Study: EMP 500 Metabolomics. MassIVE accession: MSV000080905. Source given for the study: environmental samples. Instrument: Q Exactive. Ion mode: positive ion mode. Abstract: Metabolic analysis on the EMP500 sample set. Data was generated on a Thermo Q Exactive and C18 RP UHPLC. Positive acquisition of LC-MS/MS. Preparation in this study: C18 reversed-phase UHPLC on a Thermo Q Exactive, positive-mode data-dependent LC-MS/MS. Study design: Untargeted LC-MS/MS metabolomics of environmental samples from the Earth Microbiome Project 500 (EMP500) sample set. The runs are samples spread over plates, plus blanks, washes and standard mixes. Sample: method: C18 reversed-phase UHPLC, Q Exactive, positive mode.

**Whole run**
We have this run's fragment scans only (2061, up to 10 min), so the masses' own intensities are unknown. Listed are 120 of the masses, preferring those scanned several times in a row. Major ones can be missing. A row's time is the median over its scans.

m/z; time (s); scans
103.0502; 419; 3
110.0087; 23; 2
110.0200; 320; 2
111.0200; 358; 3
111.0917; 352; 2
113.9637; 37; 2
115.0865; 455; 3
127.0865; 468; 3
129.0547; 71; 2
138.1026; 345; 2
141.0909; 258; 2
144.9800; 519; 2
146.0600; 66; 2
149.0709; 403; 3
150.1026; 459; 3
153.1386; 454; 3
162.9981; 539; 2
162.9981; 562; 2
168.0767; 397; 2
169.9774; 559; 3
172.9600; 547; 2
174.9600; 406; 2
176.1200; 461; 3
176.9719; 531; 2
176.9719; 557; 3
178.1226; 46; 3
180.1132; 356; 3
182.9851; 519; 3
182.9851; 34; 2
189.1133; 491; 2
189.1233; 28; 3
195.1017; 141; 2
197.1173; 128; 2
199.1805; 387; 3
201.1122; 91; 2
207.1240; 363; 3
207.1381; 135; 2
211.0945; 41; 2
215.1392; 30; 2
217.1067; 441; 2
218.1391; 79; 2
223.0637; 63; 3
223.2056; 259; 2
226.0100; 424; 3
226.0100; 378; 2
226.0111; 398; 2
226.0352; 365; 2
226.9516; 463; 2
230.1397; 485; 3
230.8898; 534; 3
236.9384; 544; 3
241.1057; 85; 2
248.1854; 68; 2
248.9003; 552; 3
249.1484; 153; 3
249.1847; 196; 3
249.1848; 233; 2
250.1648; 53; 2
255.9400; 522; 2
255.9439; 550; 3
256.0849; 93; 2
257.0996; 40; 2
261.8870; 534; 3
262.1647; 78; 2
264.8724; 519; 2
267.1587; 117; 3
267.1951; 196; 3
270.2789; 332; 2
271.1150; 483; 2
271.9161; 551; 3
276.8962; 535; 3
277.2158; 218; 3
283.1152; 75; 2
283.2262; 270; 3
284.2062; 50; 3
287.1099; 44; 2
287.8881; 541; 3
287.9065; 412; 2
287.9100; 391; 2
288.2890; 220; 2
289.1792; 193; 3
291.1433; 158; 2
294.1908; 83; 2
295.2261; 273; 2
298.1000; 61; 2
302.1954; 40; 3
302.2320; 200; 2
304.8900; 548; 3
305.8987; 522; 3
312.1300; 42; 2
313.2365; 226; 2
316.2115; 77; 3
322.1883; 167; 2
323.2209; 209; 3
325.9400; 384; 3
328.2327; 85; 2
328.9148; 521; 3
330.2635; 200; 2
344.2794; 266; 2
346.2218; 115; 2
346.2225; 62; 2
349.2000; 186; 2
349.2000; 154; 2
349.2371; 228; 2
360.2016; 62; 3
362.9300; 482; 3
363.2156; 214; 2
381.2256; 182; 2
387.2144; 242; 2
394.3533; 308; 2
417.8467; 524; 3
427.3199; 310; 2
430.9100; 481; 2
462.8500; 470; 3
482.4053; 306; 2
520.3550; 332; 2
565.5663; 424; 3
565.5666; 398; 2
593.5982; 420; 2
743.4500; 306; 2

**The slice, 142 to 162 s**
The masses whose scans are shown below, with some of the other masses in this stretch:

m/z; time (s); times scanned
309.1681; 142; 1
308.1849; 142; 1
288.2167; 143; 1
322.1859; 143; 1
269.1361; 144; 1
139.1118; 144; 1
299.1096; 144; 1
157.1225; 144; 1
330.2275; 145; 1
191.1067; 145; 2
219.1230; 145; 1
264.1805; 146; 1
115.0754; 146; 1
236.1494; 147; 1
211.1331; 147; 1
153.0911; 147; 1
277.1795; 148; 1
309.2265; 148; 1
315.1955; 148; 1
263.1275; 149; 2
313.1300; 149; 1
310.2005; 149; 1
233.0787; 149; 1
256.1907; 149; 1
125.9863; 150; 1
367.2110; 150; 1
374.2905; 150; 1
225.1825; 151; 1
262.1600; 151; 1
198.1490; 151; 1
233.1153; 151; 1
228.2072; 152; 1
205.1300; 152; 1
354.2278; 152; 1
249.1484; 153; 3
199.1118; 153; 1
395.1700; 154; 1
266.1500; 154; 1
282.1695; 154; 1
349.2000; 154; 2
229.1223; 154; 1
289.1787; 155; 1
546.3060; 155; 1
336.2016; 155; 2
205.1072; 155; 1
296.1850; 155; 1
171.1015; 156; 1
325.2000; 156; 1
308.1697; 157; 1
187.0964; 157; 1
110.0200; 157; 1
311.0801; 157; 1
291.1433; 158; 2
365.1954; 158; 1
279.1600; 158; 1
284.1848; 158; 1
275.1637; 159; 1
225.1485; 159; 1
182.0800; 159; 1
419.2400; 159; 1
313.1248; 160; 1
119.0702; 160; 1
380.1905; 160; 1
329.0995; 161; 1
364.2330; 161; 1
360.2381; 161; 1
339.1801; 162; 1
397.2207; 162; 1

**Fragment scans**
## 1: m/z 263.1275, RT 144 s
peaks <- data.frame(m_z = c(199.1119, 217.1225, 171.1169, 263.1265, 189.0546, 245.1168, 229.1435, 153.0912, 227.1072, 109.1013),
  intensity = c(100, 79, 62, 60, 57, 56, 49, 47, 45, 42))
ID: Ion formula C15H19O4+; adduct and structure open. Confidence 1.00. Likely class: Prenol lipids.
Assigned peaks: 109.1013 C8H13+; 153.0912 C9H13O2+; 171.1169 C13H15+; 189.0546 C11H9O3+; 199.1119 C14H15O+; 217.1225 C14H17O2+; 227.1072 C15H15O2+; 245.1168 C15H17O3+; 263.1265 C15H19O4+ (precursor)

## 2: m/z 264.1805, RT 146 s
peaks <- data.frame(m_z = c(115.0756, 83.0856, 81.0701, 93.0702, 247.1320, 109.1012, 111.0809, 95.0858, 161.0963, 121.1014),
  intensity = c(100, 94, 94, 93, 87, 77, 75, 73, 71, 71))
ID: Likely formula C12H22O5 ([M+NH4]+, ion C12H26NO5+). This scan alone may not settle the call. Confidence 0.87.
Assigned peaks: 81.0701 C6H9+; 83.0856 C6H11+; 93.0702 C7H9+; 95.0858 C7H11+; 109.1012 C8H13+; 111.0809 C7H11O+; 115.0756 C6H11O2+; 161.0963 C11H13O+

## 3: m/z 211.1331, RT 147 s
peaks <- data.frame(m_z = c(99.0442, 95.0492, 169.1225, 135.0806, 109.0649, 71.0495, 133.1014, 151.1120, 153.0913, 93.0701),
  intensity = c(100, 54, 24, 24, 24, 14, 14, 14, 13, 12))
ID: Comes out with scan 2, and the two masses fit one molecule, C12H22O5, as [M+NH4]+ there and [M+H-2H2O]+ here. That would make the ion C12H19O3+.
Assigned peaks: 71.0495 C4H7O+; 93.0701 C7H9+; 95.0492 C6H7O+; 99.0442 C5H7O2+; 109.0649 C7H9O+; 133.1014 C10H13+; 135.0806 C9H11O+; 151.1120 C10H15O+; 153.0913 C9H13O2+; 169.1225 C10H17O2+

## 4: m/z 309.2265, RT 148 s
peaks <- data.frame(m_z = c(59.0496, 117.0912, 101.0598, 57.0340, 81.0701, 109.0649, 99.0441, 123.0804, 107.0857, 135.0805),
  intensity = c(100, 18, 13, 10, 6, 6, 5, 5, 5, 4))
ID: Likely formula C15H32O6 ([M+H]+, ion C15H33O6+). Confidence 0.98.
Chance of each structure for C15H32O6 [M+H]+: PPG (5), CC(O)COC(C)COC(C)COC(C)COC(C)CO 0.18; not listed 0.82
Assigned peaks: 57.0340 C3H5O+; 59.0496 C3H7O+; 81.0701 C6H9+; 99.0441 C5H7O2+; 101.0598 C5H9O2+; 107.0857 C8H11+; 109.0649 C7H9O+; 117.0912 C6H13O2+; 123.0804 C8H11O+; 135.0805 C9H11O+

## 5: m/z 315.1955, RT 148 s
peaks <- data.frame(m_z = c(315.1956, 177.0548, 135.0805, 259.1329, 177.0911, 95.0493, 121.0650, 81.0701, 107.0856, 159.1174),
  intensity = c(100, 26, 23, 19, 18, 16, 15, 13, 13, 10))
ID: Ion formula C20H27O3+; adduct and structure open. Confidence 0.99.
Assigned peaks: 81.0701 C6H9+; 95.0493 C6H7O+; 107.0856 C8H11+; 121.0650 C8H9O+; 135.0805 C9H11O+; 159.1174 C12H15+; 177.0548 C10H9O3+; 177.0911 C11H13O2+; 259.1329 C16H19O3+; 315.1956 C20H27O3+ (precursor)

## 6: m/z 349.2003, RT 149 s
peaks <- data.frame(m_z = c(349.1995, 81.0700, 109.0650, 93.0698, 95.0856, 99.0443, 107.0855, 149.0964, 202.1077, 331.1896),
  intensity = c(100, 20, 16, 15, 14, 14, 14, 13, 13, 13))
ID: Ion formula C20H29O5+; adduct and structure open. Confidence 1.00.
Assigned peaks: 81.0700 C6H9+; 93.0698 C7H9+; 95.0856 C7H11+; 99.0443 C5H7O2+; 107.0855 C8H11+; 109.0650 C7H9O+; 149.0964 C10H13O+; 331.1896 C20H27O4+; 349.1995 C20H29O5+ (precursor)

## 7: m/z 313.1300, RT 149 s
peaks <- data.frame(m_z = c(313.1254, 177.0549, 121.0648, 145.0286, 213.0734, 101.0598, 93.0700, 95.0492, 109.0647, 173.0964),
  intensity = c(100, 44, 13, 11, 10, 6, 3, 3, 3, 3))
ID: Fragments with one fitting formula: 93.0700 C7H9+. Formula candidates: C16H17N4O3+ 0.11. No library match.

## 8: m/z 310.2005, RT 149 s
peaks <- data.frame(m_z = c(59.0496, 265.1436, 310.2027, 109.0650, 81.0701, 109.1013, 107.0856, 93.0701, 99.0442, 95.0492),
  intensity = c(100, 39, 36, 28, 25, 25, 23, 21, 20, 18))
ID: Likely formula C17H24O4 ([M+NH4]+, ion C17H28NO4+). Confidence 0.96.
Assigned peaks: 59.0496 C3H7O+; 81.0701 C6H9+; 93.0701 C7H9+; 95.0492 C6H7O+; 99.0442 C5H7O2+; 107.0856 C8H11+; 109.0650 C7H9O+; 109.1013 C8H13+; 265.1436 C15H21O4+; 310.2027 C17H28NO4+ (precursor)

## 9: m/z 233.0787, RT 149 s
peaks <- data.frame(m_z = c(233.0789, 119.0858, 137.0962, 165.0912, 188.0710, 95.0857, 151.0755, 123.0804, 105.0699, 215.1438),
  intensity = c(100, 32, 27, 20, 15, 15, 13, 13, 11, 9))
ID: Likely formula C11H14O4 ([M+Na]+, ion C11H14NaO4+). Confidence 0.91.
Assigned peaks: 95.0857 C7H11+; 105.0699 C8H9+; 119.0858 C9H11+; 123.0804 C8H11O+; 137.0962 C9H13O+; 151.0755 C9H11O2+; 165.0912 C10H13O2+; 233.0789 C11H14NaO4+ (precursor)

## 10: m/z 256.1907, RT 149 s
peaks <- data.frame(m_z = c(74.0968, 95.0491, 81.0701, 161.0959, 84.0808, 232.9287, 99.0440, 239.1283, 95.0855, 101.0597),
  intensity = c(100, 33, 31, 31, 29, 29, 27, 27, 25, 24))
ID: Best ion formula, uncertain: C14H26NO3+. Confidence 0.79.
Assigned peaks: 74.0968 C4H12N+; 81.0701 C6H9+; 84.0808 C5H10N+; 95.0491 C6H7O+; 95.0855 C7H11+; 99.0440 C5H7O2+; 101.0597 C5H9O2+; 161.0959 C11H13O+

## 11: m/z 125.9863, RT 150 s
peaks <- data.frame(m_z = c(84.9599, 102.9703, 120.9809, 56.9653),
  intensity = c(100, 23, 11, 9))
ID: Likely calcium adduct ion: CaC3H4NO2+. Confidence 0.65.

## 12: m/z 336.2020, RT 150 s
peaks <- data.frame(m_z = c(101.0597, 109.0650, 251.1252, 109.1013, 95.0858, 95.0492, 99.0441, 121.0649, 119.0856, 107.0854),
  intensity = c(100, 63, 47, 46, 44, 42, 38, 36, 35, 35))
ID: Likely formula C15H26O7 ([M+NH4]+, ion C15H30NO7+). This scan alone may not settle the call. Confidence 0.88.
Assigned peaks: 95.0492 C6H7O+; 95.0858 C7H11+; 99.0441 C5H7O2+; 101.0597 C5H9O2+; 107.0854 C8H11+; 109.0650 C7H9O+; 109.1013 C8H13+; 119.0856 C9H11+; 121.0649 C8H9O+

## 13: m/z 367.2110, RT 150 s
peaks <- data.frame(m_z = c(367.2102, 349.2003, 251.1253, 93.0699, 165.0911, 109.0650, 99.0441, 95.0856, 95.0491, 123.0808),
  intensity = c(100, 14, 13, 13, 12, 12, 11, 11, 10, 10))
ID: Likely formula C20H30O6 ([M+H]+, ion C20H31O6+). Confidence 0.82.
Assigned peaks: 93.0699 C7H9+; 95.0491 C6H7O+; 95.0856 C7H11+; 99.0441 C5H7O2+; 109.0650 C7H9O+; 123.0808 C8H11O+; 165.0911 C10H13O2+; 349.2003 C20H29O5+; 367.2102 C20H31O6+ (precursor)

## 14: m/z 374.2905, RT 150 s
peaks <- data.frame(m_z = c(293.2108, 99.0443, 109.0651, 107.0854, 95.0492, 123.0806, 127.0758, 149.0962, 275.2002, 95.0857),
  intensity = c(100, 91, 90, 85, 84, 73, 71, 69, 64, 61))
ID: Best ion formula, uncertain: C20H40NO5+. The call may need more than this one scan. Confidence 0.51.
Assigned peaks: 95.0492 C6H7O+; 95.0857 C7H11+; 99.0443 C5H7O2+; 107.0854 C8H11+; 109.0651 C7H9O+; 123.0806 C8H11O+; 127.0758 C7H11O2+; 149.0962 C10H13O+; 275.2002 C18H27O2+; 293.2108 C18H29O3+

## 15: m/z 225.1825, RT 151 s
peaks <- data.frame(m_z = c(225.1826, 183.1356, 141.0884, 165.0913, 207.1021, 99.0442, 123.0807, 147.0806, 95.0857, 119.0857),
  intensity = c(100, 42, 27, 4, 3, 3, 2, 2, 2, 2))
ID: Likely formula C10H20N6 ([M+H]+, ion C10H21N6+). Confidence 0.93. Likely class: Triazines.
Chance of each structure for C10H20N6 [M+H]+: CNc1nc(NC(C)C)nc(NC(C)C)n1 0.47; CCNc1nc(NCC)nc(NC(C)C)n1 0.12; not listed 0.41
Assigned peaks: 183.1356 C7H15N6+; 225.1826 C10H21N6+ (precursor)

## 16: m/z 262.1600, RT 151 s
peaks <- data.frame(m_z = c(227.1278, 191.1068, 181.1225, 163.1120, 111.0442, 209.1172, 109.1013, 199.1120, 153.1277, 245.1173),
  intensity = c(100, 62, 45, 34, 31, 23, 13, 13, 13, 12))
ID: Fragments with one fitting formula: 153.1277 C10H17O+, 109.1013 C8H13+. No formula scored well. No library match.

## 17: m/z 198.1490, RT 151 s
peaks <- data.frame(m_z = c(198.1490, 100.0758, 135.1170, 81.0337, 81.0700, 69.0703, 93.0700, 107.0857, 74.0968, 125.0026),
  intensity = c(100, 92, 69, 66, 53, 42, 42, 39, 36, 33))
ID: Ion formula C11H20NO2+; adduct and structure open. This scan alone may not settle the call. Confidence 0.93.
Assigned peaks: 69.0703 C5H9+; 74.0968 C4H12N+; 81.0337 C5H5O+; 81.0700 C6H9+; 93.0700 C7H9+; 100.0758 C5H10NO+; 107.0857 C8H11+; 135.1170 C10H15+; 198.1490 C11H20NO2+ (precursor)

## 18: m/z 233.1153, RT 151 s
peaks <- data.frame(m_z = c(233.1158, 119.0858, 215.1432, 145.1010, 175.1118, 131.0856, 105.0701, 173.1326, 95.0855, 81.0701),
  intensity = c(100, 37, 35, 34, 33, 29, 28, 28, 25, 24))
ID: Ion formula C12H18NaO3+; adduct and structure open. Confidence 0.93.
Assigned peaks: 81.0701 C6H9+; 95.0855 C7H11+; 105.0701 C8H9+; 119.0858 C9H11+; 131.0856 C10H11+; 145.1010 C11H13+; 175.1118 C12H15O+; 233.1158 C12H18NaO3+ (precursor)

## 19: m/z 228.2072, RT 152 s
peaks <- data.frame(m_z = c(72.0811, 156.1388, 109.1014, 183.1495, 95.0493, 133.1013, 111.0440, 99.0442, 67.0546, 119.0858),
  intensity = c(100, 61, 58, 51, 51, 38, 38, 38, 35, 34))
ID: Ion formula C12H26N3O+; adduct and structure open. This scan alone may not settle the call. Confidence 0.94.
Assigned peaks: 67.0546 C5H7+; 72.0811 C4H10N+; 95.0493 C6H7O+; 109.1014 C8H13+; 119.0858 C9H11+; 156.1388 C9H18NO+; 183.1495 C10H19N2O+

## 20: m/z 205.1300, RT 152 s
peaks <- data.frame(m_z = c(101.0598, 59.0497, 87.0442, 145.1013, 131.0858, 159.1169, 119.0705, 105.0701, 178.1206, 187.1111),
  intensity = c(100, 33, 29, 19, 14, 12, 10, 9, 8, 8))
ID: Best ion formula, uncertain: C10H18N2NaO+. This scan alone may not settle the call. Some main peaks are unassigned, so the spectrum may be mixed.

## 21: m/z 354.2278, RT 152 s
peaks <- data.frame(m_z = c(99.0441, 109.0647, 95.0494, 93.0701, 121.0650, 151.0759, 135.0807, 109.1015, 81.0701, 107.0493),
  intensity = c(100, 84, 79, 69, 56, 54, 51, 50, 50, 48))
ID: Best ion formula, uncertain: C19H32NO5+. Confidence 0.80.
Assigned peaks: 81.0701 C6H9+; 93.0701 C7H9+; 95.0494 C6H7O+; 99.0441 C5H7O2+; 107.0493 C7H7O+; 109.0647 C7H9O+; 109.1015 C8H13+; 121.0650 C8H9O+; 135.0807 C9H11O+; 151.0759 C9H11O2+

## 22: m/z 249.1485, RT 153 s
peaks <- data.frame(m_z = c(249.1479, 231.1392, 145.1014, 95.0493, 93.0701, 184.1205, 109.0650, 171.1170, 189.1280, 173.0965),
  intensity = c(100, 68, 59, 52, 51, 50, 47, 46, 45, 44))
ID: Ion formula C15H21O3+; adduct and structure open. Confidence 1.00.
Assigned peaks: 93.0701 C7H9+; 95.0493 C6H7O+; 109.0650 C7H9O+; 145.1014 C11H13+; 171.1170 C13H15+; 173.0965 C12H13O+; 189.1280 C13H17O+; 231.1392 C15H19O2+; 249.1479 C15H21O3+ (precursor)

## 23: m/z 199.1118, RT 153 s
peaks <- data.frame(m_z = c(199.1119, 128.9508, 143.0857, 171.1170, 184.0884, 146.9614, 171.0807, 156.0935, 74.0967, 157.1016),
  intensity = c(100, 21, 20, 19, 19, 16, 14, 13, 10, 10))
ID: Ion formula C14H15O+; adduct and structure open. Confidence 1.00.
Assigned peaks: 143.0857 C11H11+; 156.0935 C12H12+•; 157.1016 C12H13+; 171.0807 C12H11O+; 171.1170 C13H15+; 184.0884 C13H12O+•; 199.1119 C14H15O+ (precursor)

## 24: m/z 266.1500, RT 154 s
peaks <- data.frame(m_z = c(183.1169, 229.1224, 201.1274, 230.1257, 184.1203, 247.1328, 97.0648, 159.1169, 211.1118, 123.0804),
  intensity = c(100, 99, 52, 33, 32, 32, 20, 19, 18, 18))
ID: Fragments with one fitting formula: 159.1169 C12H15+. No formula scored well. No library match.

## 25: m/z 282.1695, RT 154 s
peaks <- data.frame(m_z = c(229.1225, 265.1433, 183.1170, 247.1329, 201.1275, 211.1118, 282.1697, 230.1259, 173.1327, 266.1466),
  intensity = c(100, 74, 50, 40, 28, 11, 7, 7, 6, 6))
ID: Ion formula C15H24NO4+; adduct and structure open. Confidence 1.00. Likely class: Prenol lipids.
Assigned peaks: 173.1327 C13H17+; 183.1170 C14H15+; 201.1275 C14H17O+; 211.1118 C15H15O+; 229.1225 C15H17O2+; 247.1329 C15H19O3+; 265.1433 C15H21O4+; 282.1697 C15H24NO4+ (precursor)

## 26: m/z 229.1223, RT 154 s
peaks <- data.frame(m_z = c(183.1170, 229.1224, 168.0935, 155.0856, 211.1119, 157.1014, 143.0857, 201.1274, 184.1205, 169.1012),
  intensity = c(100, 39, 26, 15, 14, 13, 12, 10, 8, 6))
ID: Ion formula C15H17O2+; adduct and structure open. Confidence 1.00.
Assigned peaks: 143.0857 C11H11+; 155.0856 C12H11+; 157.1014 C12H13+; 168.0935 C13H12+•; 169.1012 C13H13+; 183.1170 C14H15+; 201.1274 C14H17O+; 211.1119 C15H15O+; 229.1224 C15H17O2+ (precursor)

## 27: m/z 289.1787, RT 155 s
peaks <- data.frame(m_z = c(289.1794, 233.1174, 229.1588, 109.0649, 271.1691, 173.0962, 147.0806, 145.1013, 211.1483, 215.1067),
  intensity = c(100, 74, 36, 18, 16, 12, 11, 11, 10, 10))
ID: Ion formula C18H25O3+; adduct and structure open. Confidence 0.99.
Assigned peaks: 109.0649 C7H9O+; 145.1013 C11H13+; 147.0806 C10H11O+; 173.0962 C12H13O+; 211.1483 C16H19+; 215.1067 C14H15O2+; 229.1588 C16H21O+; 233.1174 C14H17O3+; 271.1691 C18H23O2+; 289.1794 C18H25O3+ (precursor)

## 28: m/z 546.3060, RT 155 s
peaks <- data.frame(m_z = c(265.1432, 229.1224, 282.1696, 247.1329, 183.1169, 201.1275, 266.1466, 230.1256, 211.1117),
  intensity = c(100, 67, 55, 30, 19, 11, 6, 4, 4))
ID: Best ion formula, uncertain: C30H44NO8+. Another ion of the same compound would help confirm this. Confidence 0.53.
Assigned peaks: 183.1169 C14H15+; 201.1275 C14H17O+; 211.1117 C15H15O+; 229.1224 C15H17O2+; 247.1329 C15H19O3+; 265.1432 C15H21O4+; 282.1696 C15H24NO4+

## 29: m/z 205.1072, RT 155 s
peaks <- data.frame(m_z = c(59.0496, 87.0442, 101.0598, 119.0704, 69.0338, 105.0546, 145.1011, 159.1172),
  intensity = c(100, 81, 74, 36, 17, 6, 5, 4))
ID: Likely formula C9H16O5 ([M+H]+, ion C9H17O5+). Confidence 0.98.
Chance of each structure for C9H16O5 [M+H]+: [(2R)-4-methoxy-4-oxobutan-2-yl] (3R)-3-hydroxybutanoate, COC(=O)CC(C)OC(=O)CC(C)O (in silico) 0.11; not listed 0.89
Assigned peaks: 59.0496 C3H7O+; 69.0338 C4H5O+; 87.0442 C4H7O2+; 101.0598 C5H9O2+; 105.0546 C4H9O3+; 119.0704 C5H11O3+

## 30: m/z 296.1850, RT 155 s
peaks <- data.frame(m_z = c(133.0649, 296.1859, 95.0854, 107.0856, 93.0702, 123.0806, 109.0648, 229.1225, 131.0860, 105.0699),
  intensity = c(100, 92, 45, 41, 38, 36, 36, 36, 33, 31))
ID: Likely formula C16H22O4 ([M+NH4]+, ion C16H26NO4+). Confidence 0.98.
Chance of each structure for C16H22O4 [M+NH4]+: Dihydrobipolaroxin B, C=C1COC2(OC)C=C3C=CC(O)C(C)C3(C)CC12O 0.09; Hyrtiosenolide B, C=C1C(C)(O)CC2CC1(C)CCC1=CC(=O)OC12OC 0.03; not listed 0.88
Assigned peaks: 93.0702 C7H9+; 95.0854 C7H11+; 105.0699 C8H9+; 107.0856 C8H11+; 109.0648 C7H9O+; 123.0806 C8H11O+; 131.0860 C10H11+; 133.0649 C9H9O+; 229.1225 C15H17O2+; 296.1859 C16H26NO4+ (precursor)

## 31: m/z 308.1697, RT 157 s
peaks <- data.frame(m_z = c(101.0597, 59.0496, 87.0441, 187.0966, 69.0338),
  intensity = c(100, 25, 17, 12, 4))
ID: Likely formula C13H22O7 ([M+NH4]+, ion C13H26NO7+). Confidence 0.93.
Chance of each structure for C13H22O7 [M+NH4]+: COC(=O)CC(C)OC(=O)CC(C)OC(=O)CC(C)O 0.34; 3-[3-(4-hydroxybutanoyloxy)pentanoyloxy]butanoic acid, CCC(CC(=O)OC(C)CC(=O)O)OC(=O)CCCO 0.04; not listed 0.62
Assigned peaks: 59.0496 C3H7O+; 69.0338 C4H5O+; 87.0441 C4H7O2+; 101.0597 C5H9O2+; 187.0966 C9H15O4+

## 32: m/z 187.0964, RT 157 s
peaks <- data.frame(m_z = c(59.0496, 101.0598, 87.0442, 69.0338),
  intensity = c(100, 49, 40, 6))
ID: Appears at about the same time as scan 29, and together they fit one molecule, C9H16O5, as [M+H]+ there and [M+H-H2O]+ here. So this ion is probably C9H15O4+.
Assigned peaks: 59.0496 C3H7O+; 69.0338 C4H5O+; 87.0442 C4H7O2+; 101.0598 C5H9O2+

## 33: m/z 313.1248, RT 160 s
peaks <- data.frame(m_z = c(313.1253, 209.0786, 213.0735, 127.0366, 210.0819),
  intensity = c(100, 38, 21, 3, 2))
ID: Elutes with scan 31, and the two masses fit one molecule, C13H22O7, as [M+NH4]+ there and [M+Na]+ here. Tentatively COC(=O)CC(C)OC(=O)CC(C)OC(=O)CC(C)O (C13H22O7, [M+Na]+). Confidence 0.61.
Chance of each structure for C13H22O7 [M+Na]+: COC(=O)CC(C)OC(=O)CC(C)OC(=O)CC(C)O 0.61; not listed 0.39
Assigned peaks: 127.0366 C4H8NaO3+; 209.0786 C9H14NaO4+; 213.0735 C8H14NaO5+; 313.1253 C13H22NaO7+ (precursor)

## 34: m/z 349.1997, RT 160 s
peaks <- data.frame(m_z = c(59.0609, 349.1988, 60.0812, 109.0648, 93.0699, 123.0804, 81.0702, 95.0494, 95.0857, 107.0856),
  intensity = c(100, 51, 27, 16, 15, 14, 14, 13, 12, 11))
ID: Elutes with scan 13, and the two masses fit one molecule, C20H30O6, as [M+H]+ there and [M+H-H2O]+ here. That would make the ion C20H29O5+.

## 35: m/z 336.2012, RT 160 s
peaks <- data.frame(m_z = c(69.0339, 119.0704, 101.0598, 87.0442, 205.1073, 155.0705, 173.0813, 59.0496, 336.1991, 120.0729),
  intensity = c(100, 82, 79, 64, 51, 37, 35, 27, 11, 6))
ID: Likely formula C15H26O7 ([M+NH4]+, ion C15H30NO7+). Confidence 0.88.
Assigned peaks: 59.0496 C3H7O+; 69.0339 C4H5O+; 87.0442 C4H7O2+; 101.0598 C5H9O2+; 119.0704 C5H11O3+; 155.0705 C8H11O3+; 173.0813 C8H13O4+; 205.1073 C9H17O5+; 336.1991 C15H30NO7+ (precursor)

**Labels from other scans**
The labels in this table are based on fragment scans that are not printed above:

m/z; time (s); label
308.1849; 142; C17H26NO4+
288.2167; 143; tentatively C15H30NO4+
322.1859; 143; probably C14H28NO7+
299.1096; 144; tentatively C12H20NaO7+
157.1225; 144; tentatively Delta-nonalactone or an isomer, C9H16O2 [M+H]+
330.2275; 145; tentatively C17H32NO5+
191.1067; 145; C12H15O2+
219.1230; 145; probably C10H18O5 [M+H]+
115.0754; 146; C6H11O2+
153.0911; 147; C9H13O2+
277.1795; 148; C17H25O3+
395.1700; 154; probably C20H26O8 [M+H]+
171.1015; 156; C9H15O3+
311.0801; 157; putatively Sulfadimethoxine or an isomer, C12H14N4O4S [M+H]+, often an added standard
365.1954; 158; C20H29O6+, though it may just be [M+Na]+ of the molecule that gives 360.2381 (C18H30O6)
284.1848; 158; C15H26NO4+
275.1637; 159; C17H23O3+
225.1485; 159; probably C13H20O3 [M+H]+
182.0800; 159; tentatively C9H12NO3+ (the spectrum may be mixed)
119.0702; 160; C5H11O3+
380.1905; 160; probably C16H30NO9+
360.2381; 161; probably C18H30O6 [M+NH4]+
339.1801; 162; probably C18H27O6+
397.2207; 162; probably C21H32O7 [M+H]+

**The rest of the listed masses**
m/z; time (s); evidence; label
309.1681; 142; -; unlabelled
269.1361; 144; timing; probably [M+Na]+ of the molecule that gives 264.1805 (C12H22O5)
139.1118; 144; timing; probably [M+H-H2O]+ of the molecule that gives 157.1225 (tentatively Delta-nonalactone or an isomer)
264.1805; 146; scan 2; probably C12H22O5 [M+NH4]+
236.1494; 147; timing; probably [M+NH4]+ of the molecule that gives 219.1230 (C10H18O5)
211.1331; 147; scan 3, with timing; probably [M+H-2H2O]+ of the molecule that gives 264.1805 (C12H22O5)
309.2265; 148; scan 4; probably C15H32O6 [M+H]+
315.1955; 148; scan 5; C20H27O3+
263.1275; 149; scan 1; C15H19O4+
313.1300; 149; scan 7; unlabelled
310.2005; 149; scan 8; probably C17H24O4 [M+NH4]+
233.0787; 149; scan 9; probably C11H14O4 [M+Na]+
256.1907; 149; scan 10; tentatively C14H26NO3+
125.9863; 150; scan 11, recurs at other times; probably a calcium adduct ion (perhaps background, or a peak's tail)
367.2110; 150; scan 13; probably C20H30O6 [M+H]+
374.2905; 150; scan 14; tentatively C20H40NO5+
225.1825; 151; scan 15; probably C10H20N6 [M+H]+
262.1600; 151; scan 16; unlabelled
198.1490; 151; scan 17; probably C11H20NO2+
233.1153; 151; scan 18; C12H18NaO3+
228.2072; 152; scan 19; probably C12H26N3O+
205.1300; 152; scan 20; tentatively C10H18N2NaO+ (the spectrum may be mixed)
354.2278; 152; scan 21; tentatively C19H32NO5+
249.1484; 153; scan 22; C15H21O3+
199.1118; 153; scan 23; C14H15O+
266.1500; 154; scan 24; unlabelled
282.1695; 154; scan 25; C15H24NO4+
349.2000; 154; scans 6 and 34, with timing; probably [M+H-H2O]+ of the molecule that gives 367.2110 (C20H30O6)
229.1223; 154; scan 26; C15H17O2+
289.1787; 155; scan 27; C18H25O3+
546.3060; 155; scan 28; tentatively C30H44NO8+
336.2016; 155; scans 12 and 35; probably C15H26O7 [M+NH4]+
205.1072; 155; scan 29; probably C9H16O5 [M+H]+
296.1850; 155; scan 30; probably C16H22O4 [M+NH4]+
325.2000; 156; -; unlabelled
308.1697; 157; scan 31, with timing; probably [M+NH4]+ of the molecule that gives 313.1248 (tentatively COC(=O)CC(C)OC(=O)CC(C)OC(=O)CC(C)O)
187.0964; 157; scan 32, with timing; probably [M+H-H2O]+ of the molecule that gives 205.1072 (C9H16O5)
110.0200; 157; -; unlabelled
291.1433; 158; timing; probably [M+H]+ of the molecule that gives 313.1248 (tentatively COC(=O)CC(C)OC(=O)CC(C)OC(=O)CC(C)O)
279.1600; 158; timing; probably [M+H]+ of the molecule that gives 296.1850 (C16H22O4)
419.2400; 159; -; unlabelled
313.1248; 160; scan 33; tentatively COC(=O)CC(C)OC(=O)CC(C)OC(=O)CC(C)O, C13H22O7 [M+Na]+
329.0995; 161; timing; probably [M+K]+ of the molecule that gives 313.1248 (tentatively COC(=O)CC(C)OC(=O)CC(C)OC(=O)CC(C)O)
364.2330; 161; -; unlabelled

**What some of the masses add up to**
- At 144 s, 2 masses probably come from one molecule, tentatively Delta-nonalactone or an isomer (C9H16O2): 157.1225 [M+H]+ and 139.1118 [M+H-H2O]+.
- At 145 s, 2 masses probably come from one molecule, C10H18O5: 219.1230 [M+H]+ and 236.1494 [M+NH4]+.
- At 146 s, 3 masses probably come from one molecule, C12H22O5: 264.1805 [M+NH4]+, 269.1361 [M+Na]+ and 211.1331 [M+H-2H2O]+.
- At 150 s, 2 masses probably come from one molecule, C20H30O6: 367.2110 [M+H]+ and 349.2000 [M+H-H2O]+.
- At 155 s, 2 masses probably come from one molecule, C9H16O5: 205.1072 [M+H]+ and 187.0964 [M+H-H2O]+.
- At 155 s, 2 masses probably come from one molecule, C16H22O4: 296.1850 [M+NH4]+ and 279.1600 [M+H]+.
- At 160 s, 4 masses probably come from one molecule, tentatively COC(=O)CC(C)OC(=O)CC(C)OC(=O)CC(C)O (C13H22O7): 313.1248 [M+Na]+, 291.1433 [M+H]+, 308.1697 [M+NH4]+ and 329.0995 [M+K]+.